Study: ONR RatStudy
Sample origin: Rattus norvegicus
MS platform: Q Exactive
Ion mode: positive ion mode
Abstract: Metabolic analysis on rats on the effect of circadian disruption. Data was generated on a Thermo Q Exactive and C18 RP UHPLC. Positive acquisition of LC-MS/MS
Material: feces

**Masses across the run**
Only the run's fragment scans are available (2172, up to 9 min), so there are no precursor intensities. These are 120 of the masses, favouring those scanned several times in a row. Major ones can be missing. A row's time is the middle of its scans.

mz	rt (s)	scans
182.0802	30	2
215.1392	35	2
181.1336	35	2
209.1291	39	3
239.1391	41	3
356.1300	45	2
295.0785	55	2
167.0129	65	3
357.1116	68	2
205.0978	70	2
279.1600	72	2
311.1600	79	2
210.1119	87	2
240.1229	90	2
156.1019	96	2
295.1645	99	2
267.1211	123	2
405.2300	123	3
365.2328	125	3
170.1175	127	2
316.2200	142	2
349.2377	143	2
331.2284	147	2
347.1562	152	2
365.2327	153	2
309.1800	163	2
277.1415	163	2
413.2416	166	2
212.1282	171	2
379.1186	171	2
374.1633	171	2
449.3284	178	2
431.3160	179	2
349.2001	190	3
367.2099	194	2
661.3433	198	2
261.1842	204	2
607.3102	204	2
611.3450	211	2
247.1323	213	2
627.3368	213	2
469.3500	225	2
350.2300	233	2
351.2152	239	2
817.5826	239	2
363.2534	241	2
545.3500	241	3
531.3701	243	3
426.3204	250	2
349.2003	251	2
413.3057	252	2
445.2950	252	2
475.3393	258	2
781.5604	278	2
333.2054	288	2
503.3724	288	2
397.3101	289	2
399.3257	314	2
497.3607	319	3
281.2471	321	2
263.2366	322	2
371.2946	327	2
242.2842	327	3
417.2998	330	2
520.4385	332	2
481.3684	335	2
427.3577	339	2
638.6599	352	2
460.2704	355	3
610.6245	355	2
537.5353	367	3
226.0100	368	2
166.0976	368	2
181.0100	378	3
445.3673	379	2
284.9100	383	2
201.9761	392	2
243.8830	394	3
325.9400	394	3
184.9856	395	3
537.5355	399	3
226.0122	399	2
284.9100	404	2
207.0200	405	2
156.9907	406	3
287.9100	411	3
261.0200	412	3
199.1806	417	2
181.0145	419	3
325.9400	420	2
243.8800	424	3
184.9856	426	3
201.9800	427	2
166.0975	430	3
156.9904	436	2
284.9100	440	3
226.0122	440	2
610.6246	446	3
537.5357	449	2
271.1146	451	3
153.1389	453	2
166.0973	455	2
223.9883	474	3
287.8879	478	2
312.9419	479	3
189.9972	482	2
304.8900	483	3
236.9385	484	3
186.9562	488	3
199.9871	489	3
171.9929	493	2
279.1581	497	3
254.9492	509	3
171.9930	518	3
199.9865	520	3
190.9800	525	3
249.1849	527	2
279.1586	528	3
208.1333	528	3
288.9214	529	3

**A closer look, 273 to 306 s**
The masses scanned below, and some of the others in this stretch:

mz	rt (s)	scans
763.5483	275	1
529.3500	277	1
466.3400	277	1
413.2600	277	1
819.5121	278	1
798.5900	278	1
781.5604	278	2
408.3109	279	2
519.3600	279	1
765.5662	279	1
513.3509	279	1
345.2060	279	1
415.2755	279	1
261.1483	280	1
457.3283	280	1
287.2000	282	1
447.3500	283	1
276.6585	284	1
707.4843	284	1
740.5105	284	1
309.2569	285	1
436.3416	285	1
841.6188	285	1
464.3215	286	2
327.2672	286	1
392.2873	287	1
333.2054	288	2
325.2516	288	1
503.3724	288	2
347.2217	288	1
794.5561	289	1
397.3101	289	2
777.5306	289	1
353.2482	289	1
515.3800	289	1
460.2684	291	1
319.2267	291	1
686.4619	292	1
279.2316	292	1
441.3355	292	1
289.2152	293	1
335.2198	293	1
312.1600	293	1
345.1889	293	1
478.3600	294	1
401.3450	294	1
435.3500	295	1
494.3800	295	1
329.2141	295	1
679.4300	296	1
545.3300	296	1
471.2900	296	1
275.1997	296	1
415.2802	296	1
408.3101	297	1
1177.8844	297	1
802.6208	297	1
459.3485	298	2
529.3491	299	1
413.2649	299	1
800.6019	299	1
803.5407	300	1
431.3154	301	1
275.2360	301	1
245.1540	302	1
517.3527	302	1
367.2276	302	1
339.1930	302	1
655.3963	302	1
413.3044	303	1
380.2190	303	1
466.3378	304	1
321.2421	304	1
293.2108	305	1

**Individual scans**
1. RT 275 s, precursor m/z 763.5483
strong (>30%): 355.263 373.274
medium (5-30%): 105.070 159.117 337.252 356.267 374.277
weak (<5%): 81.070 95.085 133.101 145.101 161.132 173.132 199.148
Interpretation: Low-mass fragments fit 159.117 C12H15+, 105.070 C8H9+. No confident formula. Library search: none.

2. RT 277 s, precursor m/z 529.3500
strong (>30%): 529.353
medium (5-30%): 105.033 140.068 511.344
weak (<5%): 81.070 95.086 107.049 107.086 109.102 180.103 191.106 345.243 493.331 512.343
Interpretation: Ion C30H50NaO6+, likely [M+Na]+ of C30H50O6; structure open. Confidence 0.93.
Assigned peaks:
  529.353 C30H50NaO6+ precursor
  512.343 C30H49NaO5+•
  345.243 C22H33O3+ (C8H17NaO3 lost)
  191.106 C12H15O2+
  109.102 C8H13+
  107.086 C8H11+
  107.049 C7H7O+
  105.033 C7H5O+
  95.086 C7H11+
  81.070 C6H9+

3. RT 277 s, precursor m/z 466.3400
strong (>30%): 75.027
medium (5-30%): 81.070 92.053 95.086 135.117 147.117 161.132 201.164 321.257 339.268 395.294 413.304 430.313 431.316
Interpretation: Low-mass fragments fit 161.132 C12H17+, 147.117 C11H15+, 135.117 C10H15+, 95.086 C7H11+, 81.070 C6H9+. No confident formula. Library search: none.

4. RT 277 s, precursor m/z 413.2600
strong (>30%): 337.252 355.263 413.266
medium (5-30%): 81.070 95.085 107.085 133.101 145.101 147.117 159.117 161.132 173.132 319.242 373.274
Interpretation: Low-mass fragments fit 173.132 C13H17+, 161.132 C12H17+, 159.117 C12H15+, 147.117 C11H15+, 145.101 C11H13+, 133.101 C10H13+, 107.085 C8H11+, 95.085 C7H11+, 81.070 C6H9+. No confident formula. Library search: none.

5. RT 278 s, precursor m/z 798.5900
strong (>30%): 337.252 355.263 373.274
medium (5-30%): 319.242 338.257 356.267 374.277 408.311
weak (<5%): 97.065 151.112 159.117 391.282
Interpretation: Tentatively 7alpha-hydroxy-3-oxo-5beta-cholan-24-oate, CC(CCC(=O)O)C1CCC2C3C(O)CC4CC(=O)CCC4(C)C3CCC12C or a related isomer (C24H38O4, [2M+NH4]+). Another ion of the same compound would help confirm this. Confidence 0.59.
Assigned peaks:
  408.311 C24H42NO4+
  373.274 C24H37O3+
  355.263 C24H35O2+
  337.252 C24H33O+
  319.242 C24H31+
  159.117 C12H15+
  151.112 C10H15O+

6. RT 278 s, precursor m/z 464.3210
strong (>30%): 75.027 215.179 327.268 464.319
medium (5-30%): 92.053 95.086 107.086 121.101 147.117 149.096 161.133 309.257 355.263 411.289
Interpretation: Ion C27H46NO3S+, likely [M+H]+ of C27H45NO3S; structure open. Confidence 0.71.
Assigned peaks:
  464.319 C27H46NO3S+ precursor
  355.263 C24H35O2+
  327.268 C23H35O+ (C4H11NO2S lost)
  309.257 C23H33+
  215.179 C16H23+
  161.133 C12H17+
  149.096 C10H13O+
  147.117 C11H15+
  107.086 C8H11+
  95.086 C7H11+
  92.053 C3H10NS+
  75.027 C3H7S+
Possible structures for C27H45NO3S [M+H]+ (probability):
  12% CSCCNC(=O)CCC(C)C1CCC2C3CCC4CC(O)CCC4(C)C3CC(=O)C12C (in silico)
  88% other

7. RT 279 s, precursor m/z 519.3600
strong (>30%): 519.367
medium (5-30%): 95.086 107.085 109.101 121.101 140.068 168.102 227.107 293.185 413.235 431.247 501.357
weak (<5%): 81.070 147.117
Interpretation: Low-mass fragments fit 147.117 C11H15+, 109.101 C8H13+, 107.085 C8H11+, 95.086 C7H11+, 81.070 C6H9+. No confident formula. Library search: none.

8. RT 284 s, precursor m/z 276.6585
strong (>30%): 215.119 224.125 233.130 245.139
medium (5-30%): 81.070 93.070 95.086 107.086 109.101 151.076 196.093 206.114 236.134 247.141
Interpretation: No confident formula. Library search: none.

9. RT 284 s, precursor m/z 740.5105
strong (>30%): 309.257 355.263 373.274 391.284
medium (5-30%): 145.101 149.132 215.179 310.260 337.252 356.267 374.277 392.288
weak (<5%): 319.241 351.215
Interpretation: Low-mass fragments fit 149.132 C11H17+, 145.101 C11H13+. No confident formula. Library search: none.

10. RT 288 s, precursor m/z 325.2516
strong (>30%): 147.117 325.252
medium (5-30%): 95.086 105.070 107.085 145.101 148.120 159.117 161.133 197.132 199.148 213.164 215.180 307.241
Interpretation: The ion is C23H33O+. Confidence 0.99.
Assigned peaks:
  325.252 C23H33O+ precursor
  307.241 C23H31+ (H2O lost)
  215.180 C16H23+ (C7H10O lost)
  213.164 C16H21+ (C7H12O lost)
  199.148 C15H19+ (C8H14O lost)
  197.132 C15H17+ (C8H16O lost)
  161.133 C12H17+ (C11H16O lost)
  159.117 C12H15+ (C11H18O lost)
  147.117 C11H15+ (C12H18O lost)
  145.101 C11H13+ (C12H20O lost)
  107.085 C8H11+
  105.070 C8H9+
  95.086 C7H11+

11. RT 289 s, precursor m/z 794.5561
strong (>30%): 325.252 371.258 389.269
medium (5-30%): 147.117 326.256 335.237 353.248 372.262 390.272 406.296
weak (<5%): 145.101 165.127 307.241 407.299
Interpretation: [2M+NH4]+ of C24H36O4; best candidate, uncertain: 3,12-Diketocholanic acid, CC(CCC(=O)O)C1CCC2C3CCC4CC(=O)CCC4(C)C3CC(=O)C12C. Another ion of the same compound would help confirm this. Confidence 0.56.
Assigned peaks:
  406.296 C24H40NO4+
  389.269 C24H37O4+
  371.258 C24H35O3+
  353.248 C24H33O2+
  335.237 C24H31O+
  325.252 C23H33O+
  307.241 C23H31+
  147.117 C11H15+

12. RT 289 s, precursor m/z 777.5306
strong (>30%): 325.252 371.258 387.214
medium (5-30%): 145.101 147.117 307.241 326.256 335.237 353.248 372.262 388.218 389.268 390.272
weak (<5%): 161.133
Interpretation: Elutes with scan 11, and the two masses fit one molecule, C24H36O4, as [2M+NH4]+ there and [2M+H]+ here. The ion is then C48H73O8+.
Assigned peaks:
  389.268 C24H37O4+
  388.218 C30H28+•
  387.214 C23H31O5+
  371.258 C24H35O3+
  353.248 C24H33O2+
  335.237 C24H31O+
  325.252 C23H33O+
  307.241 C23H31+
  161.133 C12H17+
  147.117 C11H15+
  145.101 C11H13+

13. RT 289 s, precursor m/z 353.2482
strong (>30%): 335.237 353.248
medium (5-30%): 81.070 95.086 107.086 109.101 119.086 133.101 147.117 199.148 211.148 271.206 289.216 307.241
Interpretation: The ion is C24H33O2+. Confidence 1.00.
Assigned peaks:
  353.248 C24H33O2+ precursor
  335.237 C24H31O+ (H2O lost)
  307.241 C23H31+ (CH2O2 lost)
  289.216 C19H29O2+ (C5H4 lost)
  271.206 C19H27O+ (C5H6O lost)
  211.148 C16H19+ (C8H14O2 lost)
  199.148 C15H19+ (C9H14O2 lost)
  147.117 C11H15+
  133.101 C10H13+
  119.086 C9H11+
  109.101 C8H13+
  107.086 C8H11+
  95.086 C7H11+
  81.070 C6H9+

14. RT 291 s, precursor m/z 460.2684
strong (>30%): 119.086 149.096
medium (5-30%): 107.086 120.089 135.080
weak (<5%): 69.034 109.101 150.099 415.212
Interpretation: Ion C26H38NO6+, likely [M+NH4]+ of C26H34O6; structure open. Confidence 0.72.
Assigned peaks:
  149.096 C10H13O+
  135.080 C9H11O+
  119.086 C9H11+
  107.086 C8H11+

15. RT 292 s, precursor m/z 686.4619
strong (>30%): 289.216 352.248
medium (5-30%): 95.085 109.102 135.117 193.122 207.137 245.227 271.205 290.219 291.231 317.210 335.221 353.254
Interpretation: Low-mass fragments fit 135.117 C10H15+, 109.102 C8H13+, 95.085 C7H11+. Tentative formulas, best first: C40H64NO8+, score 0.35. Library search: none.

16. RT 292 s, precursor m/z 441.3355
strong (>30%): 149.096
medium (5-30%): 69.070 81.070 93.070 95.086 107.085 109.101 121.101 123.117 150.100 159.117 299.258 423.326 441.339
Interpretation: The ion is C29H45O3+. This scan alone may not settle the call. Confidence 0.97.
Assigned peaks:
  441.339 C29H45O3+ precursor
  423.326 C29H43O2+ (H2O lost)
  299.258 C18H35O3+ (C11H10 lost)
  159.117 C12H15+
  149.096 C10H13O+
  123.117 C9H15+
  109.101 C8H13+
  107.085 C8H11+
  95.086 C7H11+
  93.070 C7H9+
  81.070 C6H9+
  69.070 C5H9+

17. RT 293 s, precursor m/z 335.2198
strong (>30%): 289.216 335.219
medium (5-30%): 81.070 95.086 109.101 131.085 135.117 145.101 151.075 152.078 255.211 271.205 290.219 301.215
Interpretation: The ion is C20H31O4+. Confidence 1.00.
Assigned peaks:
  335.219 C20H31O4+ precursor
  289.216 C19H29O2+ (CH2O2 lost)
  271.205 C19H27O+ (CH2O2 + H2O lost)
  255.211 C19H27+ (CH4O4 lost)
  151.075 C9H11O2+ (C11H20O2 lost)
  145.101 C11H13+ (C9H18O4 lost)
  135.117 C10H15+
  131.085 C10H11+
  109.101 C8H13+
  95.086 C7H11+
  81.070 C6H9+

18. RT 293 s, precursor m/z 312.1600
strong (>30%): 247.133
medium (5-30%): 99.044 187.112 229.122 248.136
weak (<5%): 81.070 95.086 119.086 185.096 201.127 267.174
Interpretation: Tentative formulas, best first: C19H22NO3+, score 0.52. If right, neutral C19H21NO3, [M+H]+. Under C19H22NO3+: assigned product ions: 247.133 C15H19O3+, 229.122 C15H17O2+, 187.112 C13H15O+, 119.086 C9H11+, 99.044 C5H7O2+. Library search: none.

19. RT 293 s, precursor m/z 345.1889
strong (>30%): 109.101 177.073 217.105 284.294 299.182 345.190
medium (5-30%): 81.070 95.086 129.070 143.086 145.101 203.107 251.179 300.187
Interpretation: Ion C21H29O2S+, likely [M+H]+ of C21H28O2S; structure open. Confidence 0.73.
Assigned peaks:
  345.190 C21H29O2S+ precursor
  299.182 C20H27S+ (CH2O2 lost)
  251.179 C19H23+ (C2H6O2S lost)
  217.105 C14H17S+ (C7H12O2 lost)
  203.107 C13H15O2+ (C8H14S lost)
  177.073 C11H13S+ (C10H16O2 lost)
  145.101 C11H13+
  143.086 C11H11+
  129.070 C10H9+
  109.101 C8H13+
  95.086 C7H11+
  81.070 C6H9+

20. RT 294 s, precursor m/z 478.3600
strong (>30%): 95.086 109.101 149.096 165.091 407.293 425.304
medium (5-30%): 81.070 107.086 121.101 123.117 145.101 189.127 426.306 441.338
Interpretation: Low-mass fragments fit 145.101 C11H13+, 123.117 C9H15+, 109.101 C8H13+, 107.086 C8H11+, 95.086 C7H11+, 81.070 C6H9+. No confident formula. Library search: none.

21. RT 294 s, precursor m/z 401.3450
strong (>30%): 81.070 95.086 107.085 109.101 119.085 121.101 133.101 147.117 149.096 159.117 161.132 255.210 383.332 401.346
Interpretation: Low-mass fragments fit 161.132 C12H17+, 159.117 C12H15+, 147.117 C11H15+, 133.101 C10H13+, 119.085 C9H11+, 109.101 C8H13+, 107.085 C8H11+, 95.086 C7H11+, 81.070 C6H9+. Tentative formulas, best first: C24H49O2S+, score 0.08. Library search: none.

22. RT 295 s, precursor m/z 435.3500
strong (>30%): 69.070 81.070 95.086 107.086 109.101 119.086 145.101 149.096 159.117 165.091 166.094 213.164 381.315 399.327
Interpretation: Best ion formula, uncertain: C27H47O4+. Another ion of the same compound would help confirm this. Confidence 0.89.
Assigned peaks:
  399.327 C27H43O2+ (2 H2O lost)
  381.315 C27H41O+ (3 H2O lost)
  213.164 C16H21+
  165.091 C10H13O2+
  159.117 C12H15+
  149.096 C10H13O+
  145.101 C11H13+
  119.086 C9H11+
  109.101 C8H13+
  107.086 C8H11+
  95.086 C7H11+
  81.070 C6H9+
  69.070 C5H9+

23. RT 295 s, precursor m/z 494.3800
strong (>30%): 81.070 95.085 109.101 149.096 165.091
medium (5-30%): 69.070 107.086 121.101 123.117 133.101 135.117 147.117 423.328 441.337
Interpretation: Low-mass fragments fit 147.117 C11H15+, 135.117 C10H15+, 133.101 C10H13+, 123.117 C9H15+, 109.101 C8H13+, 107.086 C8H11+, 95.085 C7H11+, 81.070 C6H9+, 69.070 C5H9+. Tentative formulas, best first: C29H52NO5+, score 0.30. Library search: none.

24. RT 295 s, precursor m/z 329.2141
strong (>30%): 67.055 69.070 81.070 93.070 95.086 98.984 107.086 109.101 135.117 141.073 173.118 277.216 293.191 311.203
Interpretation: Precursor loses H2O to 311.203. Tentative formulas, best first: C18H33O3S+, score 0.57. Under C18H33O3S+: assigned ions: 311.203 C18H31O2S+, 293.191 C18H29OS+, 277.216 C18H29O2+, 173.118 C9H17O3+, 141.073 C8H13S+, 135.117 C10H15+, 109.101 C8H13+, 107.086 C8H11+, 95.086 C7H11+, 93.070 C7H9+, 81.070 C6H9+, 69.070 C5H9+, 67.055 C5H7+. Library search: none.

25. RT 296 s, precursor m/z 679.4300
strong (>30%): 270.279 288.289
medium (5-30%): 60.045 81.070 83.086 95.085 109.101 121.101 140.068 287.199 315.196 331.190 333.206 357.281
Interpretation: Low-mass fragments fit 109.101 C8H13+, 95.085 C7H11+, 83.086 C6H11+, 81.070 C6H9+, 60.045 C2H6NO+. No confident formula. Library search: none.

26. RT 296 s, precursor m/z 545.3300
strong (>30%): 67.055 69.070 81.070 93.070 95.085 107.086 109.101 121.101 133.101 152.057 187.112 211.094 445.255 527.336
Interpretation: Best ion formula, uncertain: C26H50NaO10+. The call may need more than this one scan. Confidence 0.57.
Assigned peaks:
  211.094 C9H16NaO4+
  187.112 C13H15O+
  133.101 C10H13+
  109.101 C8H13+
  107.086 C8H11+
  95.085 C7H11+
  93.070 C7H9+
  81.070 C6H9+
  69.070 C5H9+
  67.055 C5H7+
Possible structures for C26H50O10 [M+Na]+ (probability):
  34% CCCCCCCCCCCC(=O)OCCOCCOCCOCCOCCOCCOCC(=O)O
  66% other

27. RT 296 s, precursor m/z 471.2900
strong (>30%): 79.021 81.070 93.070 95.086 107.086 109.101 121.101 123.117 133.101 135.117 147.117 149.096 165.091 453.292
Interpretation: Low-mass fragments fit 147.117 C11H15+, 135.117 C10H15+, 133.101 C10H13+, 123.117 C9H15+, 109.101 C8H13+, 107.086 C8H11+, 95.086 C7H11+, 93.070 C7H9+, 81.070 C6H9+. No confident formula. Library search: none.

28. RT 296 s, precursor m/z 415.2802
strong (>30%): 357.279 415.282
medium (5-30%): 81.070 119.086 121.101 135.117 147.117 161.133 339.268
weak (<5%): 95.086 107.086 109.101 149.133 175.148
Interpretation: [M+Na]+ of C24H40O4; probably ChenoDeoxyCholic acid, CC(CCC(=O)O)C1CCC2C3C(O)CC4CC(O)CCC4(C)C3CCC12C or a near isomer. Confidence 0.85.
Assigned peaks:
  415.282 C24H40NaO4+ precursor
  175.148 C13H19+
  161.133 C12H17+
  149.133 C11H17+
  147.117 C11H15+
  135.117 C10H15+
  119.086 C9H11+
  109.101 C8H13+
  107.086 C8H11+
  95.086 C7H11+
  81.070 C6H9+

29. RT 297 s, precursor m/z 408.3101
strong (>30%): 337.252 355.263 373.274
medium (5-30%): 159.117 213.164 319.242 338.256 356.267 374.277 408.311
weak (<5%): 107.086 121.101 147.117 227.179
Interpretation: The ion is C24H42NO4+. Confidence 1.00. Likely class: Steroids and steroid derivatives.
Assigned peaks:
  408.311 C24H42NO4+ precursor
  373.274 C24H37O3+ (H2O + NH3 lost)
  355.263 C24H35O2+ (2 H2O + NH3 lost)
  337.252 C24H33O+
  319.242 C24H31+
  213.164 C16H21+
  159.117 C12H15+
  107.086 C8H11+

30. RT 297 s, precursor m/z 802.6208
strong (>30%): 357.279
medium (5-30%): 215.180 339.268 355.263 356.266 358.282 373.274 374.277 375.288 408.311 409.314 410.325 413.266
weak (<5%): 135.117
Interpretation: Appears at about the same time as scan 28, and the two masses fit one molecule, C24H40O4, as [M+Na]+ there and [2M+NH4]+ here. So this ion is probably C48H84NO8+.
Assigned peaks:
  413.266 C26H37O4+
  410.325 C24H44NO4+
  409.314 C21H45O7+
  408.311 C24H42NO4+
  375.288 C24H39O3+
  373.274 C24H37O3+
  357.279 C24H37O2+
  355.263 C24H35O2+
  339.268 C24H35O+
  215.180 C16H23+
  135.117 C10H15+

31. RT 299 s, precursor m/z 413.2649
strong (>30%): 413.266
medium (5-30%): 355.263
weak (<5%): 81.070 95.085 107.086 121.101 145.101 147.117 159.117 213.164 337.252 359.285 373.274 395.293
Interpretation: The ion is C24H38NaO4+. Confidence 1.00. Likely class: Steroids and steroid derivatives.
Assigned peaks:
  413.266 C24H38NaO4+ precursor
  213.164 C16H21+
  159.117 C12H15+
  147.117 C11H15+
  145.101 C11H13+
  107.086 C8H11+
  95.085 C7H11+
  81.070 C6H9+

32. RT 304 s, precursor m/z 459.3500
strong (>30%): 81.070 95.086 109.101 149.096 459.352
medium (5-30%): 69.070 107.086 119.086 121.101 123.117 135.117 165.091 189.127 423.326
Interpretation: Tentative formulas, best first: C29H47O4+, score 0.57; C26H51O4S+, score 0.39. Under C29H47O4+: fragment formulas: 423.326 C29H43O2+, 189.127 C13H17O+, 165.091 C10H13O2+, 149.096 C10H13O+, 135.117 C10H15+, 123.117 C9H15+, 119.086 C9H11+, 109.101 C8H13+, 107.086 C8H11+, 95.086 C7H11+, 81.070 C6H9+, 69.070 C5H9+. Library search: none.

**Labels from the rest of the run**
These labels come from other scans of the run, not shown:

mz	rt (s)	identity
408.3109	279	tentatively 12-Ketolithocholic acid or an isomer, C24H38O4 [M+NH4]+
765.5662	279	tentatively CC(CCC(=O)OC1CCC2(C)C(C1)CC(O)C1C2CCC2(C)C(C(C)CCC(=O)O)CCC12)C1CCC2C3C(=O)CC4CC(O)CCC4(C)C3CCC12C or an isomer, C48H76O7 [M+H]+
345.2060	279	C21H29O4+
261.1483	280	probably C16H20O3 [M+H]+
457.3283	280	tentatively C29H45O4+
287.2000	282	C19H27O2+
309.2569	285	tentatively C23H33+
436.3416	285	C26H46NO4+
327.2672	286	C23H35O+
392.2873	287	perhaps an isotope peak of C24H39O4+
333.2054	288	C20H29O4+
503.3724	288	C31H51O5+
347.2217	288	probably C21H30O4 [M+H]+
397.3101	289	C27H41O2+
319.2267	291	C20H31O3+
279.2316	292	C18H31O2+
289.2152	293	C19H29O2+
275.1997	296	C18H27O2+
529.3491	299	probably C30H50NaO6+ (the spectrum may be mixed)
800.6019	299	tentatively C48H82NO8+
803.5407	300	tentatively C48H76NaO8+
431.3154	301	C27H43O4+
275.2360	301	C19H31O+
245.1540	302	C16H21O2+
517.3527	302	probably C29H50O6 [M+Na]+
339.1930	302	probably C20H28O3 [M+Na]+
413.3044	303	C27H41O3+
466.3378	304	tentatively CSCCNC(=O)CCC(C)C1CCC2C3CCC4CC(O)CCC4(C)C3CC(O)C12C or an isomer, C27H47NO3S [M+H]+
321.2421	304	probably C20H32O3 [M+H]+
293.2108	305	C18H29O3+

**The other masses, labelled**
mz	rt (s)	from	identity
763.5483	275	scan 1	unlabelled
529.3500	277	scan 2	probably C30H50O6 [M+Na]+
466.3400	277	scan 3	unlabelled
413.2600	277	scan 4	unlabelled
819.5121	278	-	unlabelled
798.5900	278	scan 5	tentatively 7alpha-hydroxy-3-oxo-5beta-cholan-24-oate or an isomer, C24H38O4 [2M+NH4]+
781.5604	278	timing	probably [2M+H]+ of the molecule that gives 408.3109 (tentatively 12-Ketolithocholic acid or an isomer)
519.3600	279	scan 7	unlabelled
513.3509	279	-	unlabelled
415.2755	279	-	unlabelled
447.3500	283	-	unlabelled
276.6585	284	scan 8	unlabelled
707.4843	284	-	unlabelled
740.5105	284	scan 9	unlabelled
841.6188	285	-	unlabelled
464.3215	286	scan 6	probably C27H45NO3S [M+H]+
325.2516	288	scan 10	C23H33O+
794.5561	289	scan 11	tentatively 3,12-Diketocholanic acid, C24H36O4 [2M+NH4]+
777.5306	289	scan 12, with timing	probably [2M+H]+ of the molecule that gives 794.5561 (tentatively 3,12-Diketocholanic acid)
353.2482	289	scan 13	C24H33O2+
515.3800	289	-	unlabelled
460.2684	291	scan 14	probably C26H34O6 [M+NH4]+
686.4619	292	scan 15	unlabelled
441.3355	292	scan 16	probably C29H45O3+
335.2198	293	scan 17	C20H31O4+
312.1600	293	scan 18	unlabelled
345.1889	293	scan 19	probably C21H28O2S [M+H]+
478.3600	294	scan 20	unlabelled
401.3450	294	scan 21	unlabelled
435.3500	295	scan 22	tentatively C27H47O4+
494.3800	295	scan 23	unlabelled
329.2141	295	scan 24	unlabelled
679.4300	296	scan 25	unlabelled
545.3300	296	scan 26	tentatively C26H50NaO10+
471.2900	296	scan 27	unlabelled
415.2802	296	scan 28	likely ChenoDeoxyCholic acid or an isomer, C24H40O4 [M+Na]+
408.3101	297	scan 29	C24H42NO4+
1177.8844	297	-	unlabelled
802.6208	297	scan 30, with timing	probably [2M+NH4]+ of the molecule that gives 415.2802 (likely ChenoDeoxyCholic acid or an isomer)
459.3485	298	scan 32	unlabelled
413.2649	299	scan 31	C24H38NaO4+
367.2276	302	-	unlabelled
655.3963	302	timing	probably [2M+Na]+ of the molecule that gives 339.1930 (C20H28O3)
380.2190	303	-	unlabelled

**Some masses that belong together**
- At 279 s, 2 masses probably come from one molecule, tentatively 12-Ketolithocholic acid or an isomer (C24H38O4): 408.3109 [M+NH4]+ and 781.5604 [2M+H]+.
- At 289 s, 2 masses probably come from one molecule, tentatively 3,12-Diketocholanic acid (C24H36O4): 794.5561 [2M+NH4]+ and 777.5306 [2M+H]+.
- At 296 s, 2 masses probably come from one molecule, likely ChenoDeoxyCholic acid or an isomer (C24H40O4): 415.2802 [M+Na]+ and 802.6208 [2M+NH4]+.
- At 302 s, 2 masses probably come from one molecule, C20H28O3: 339.1930 [M+Na]+ and 655.3963 [2M+Na]+.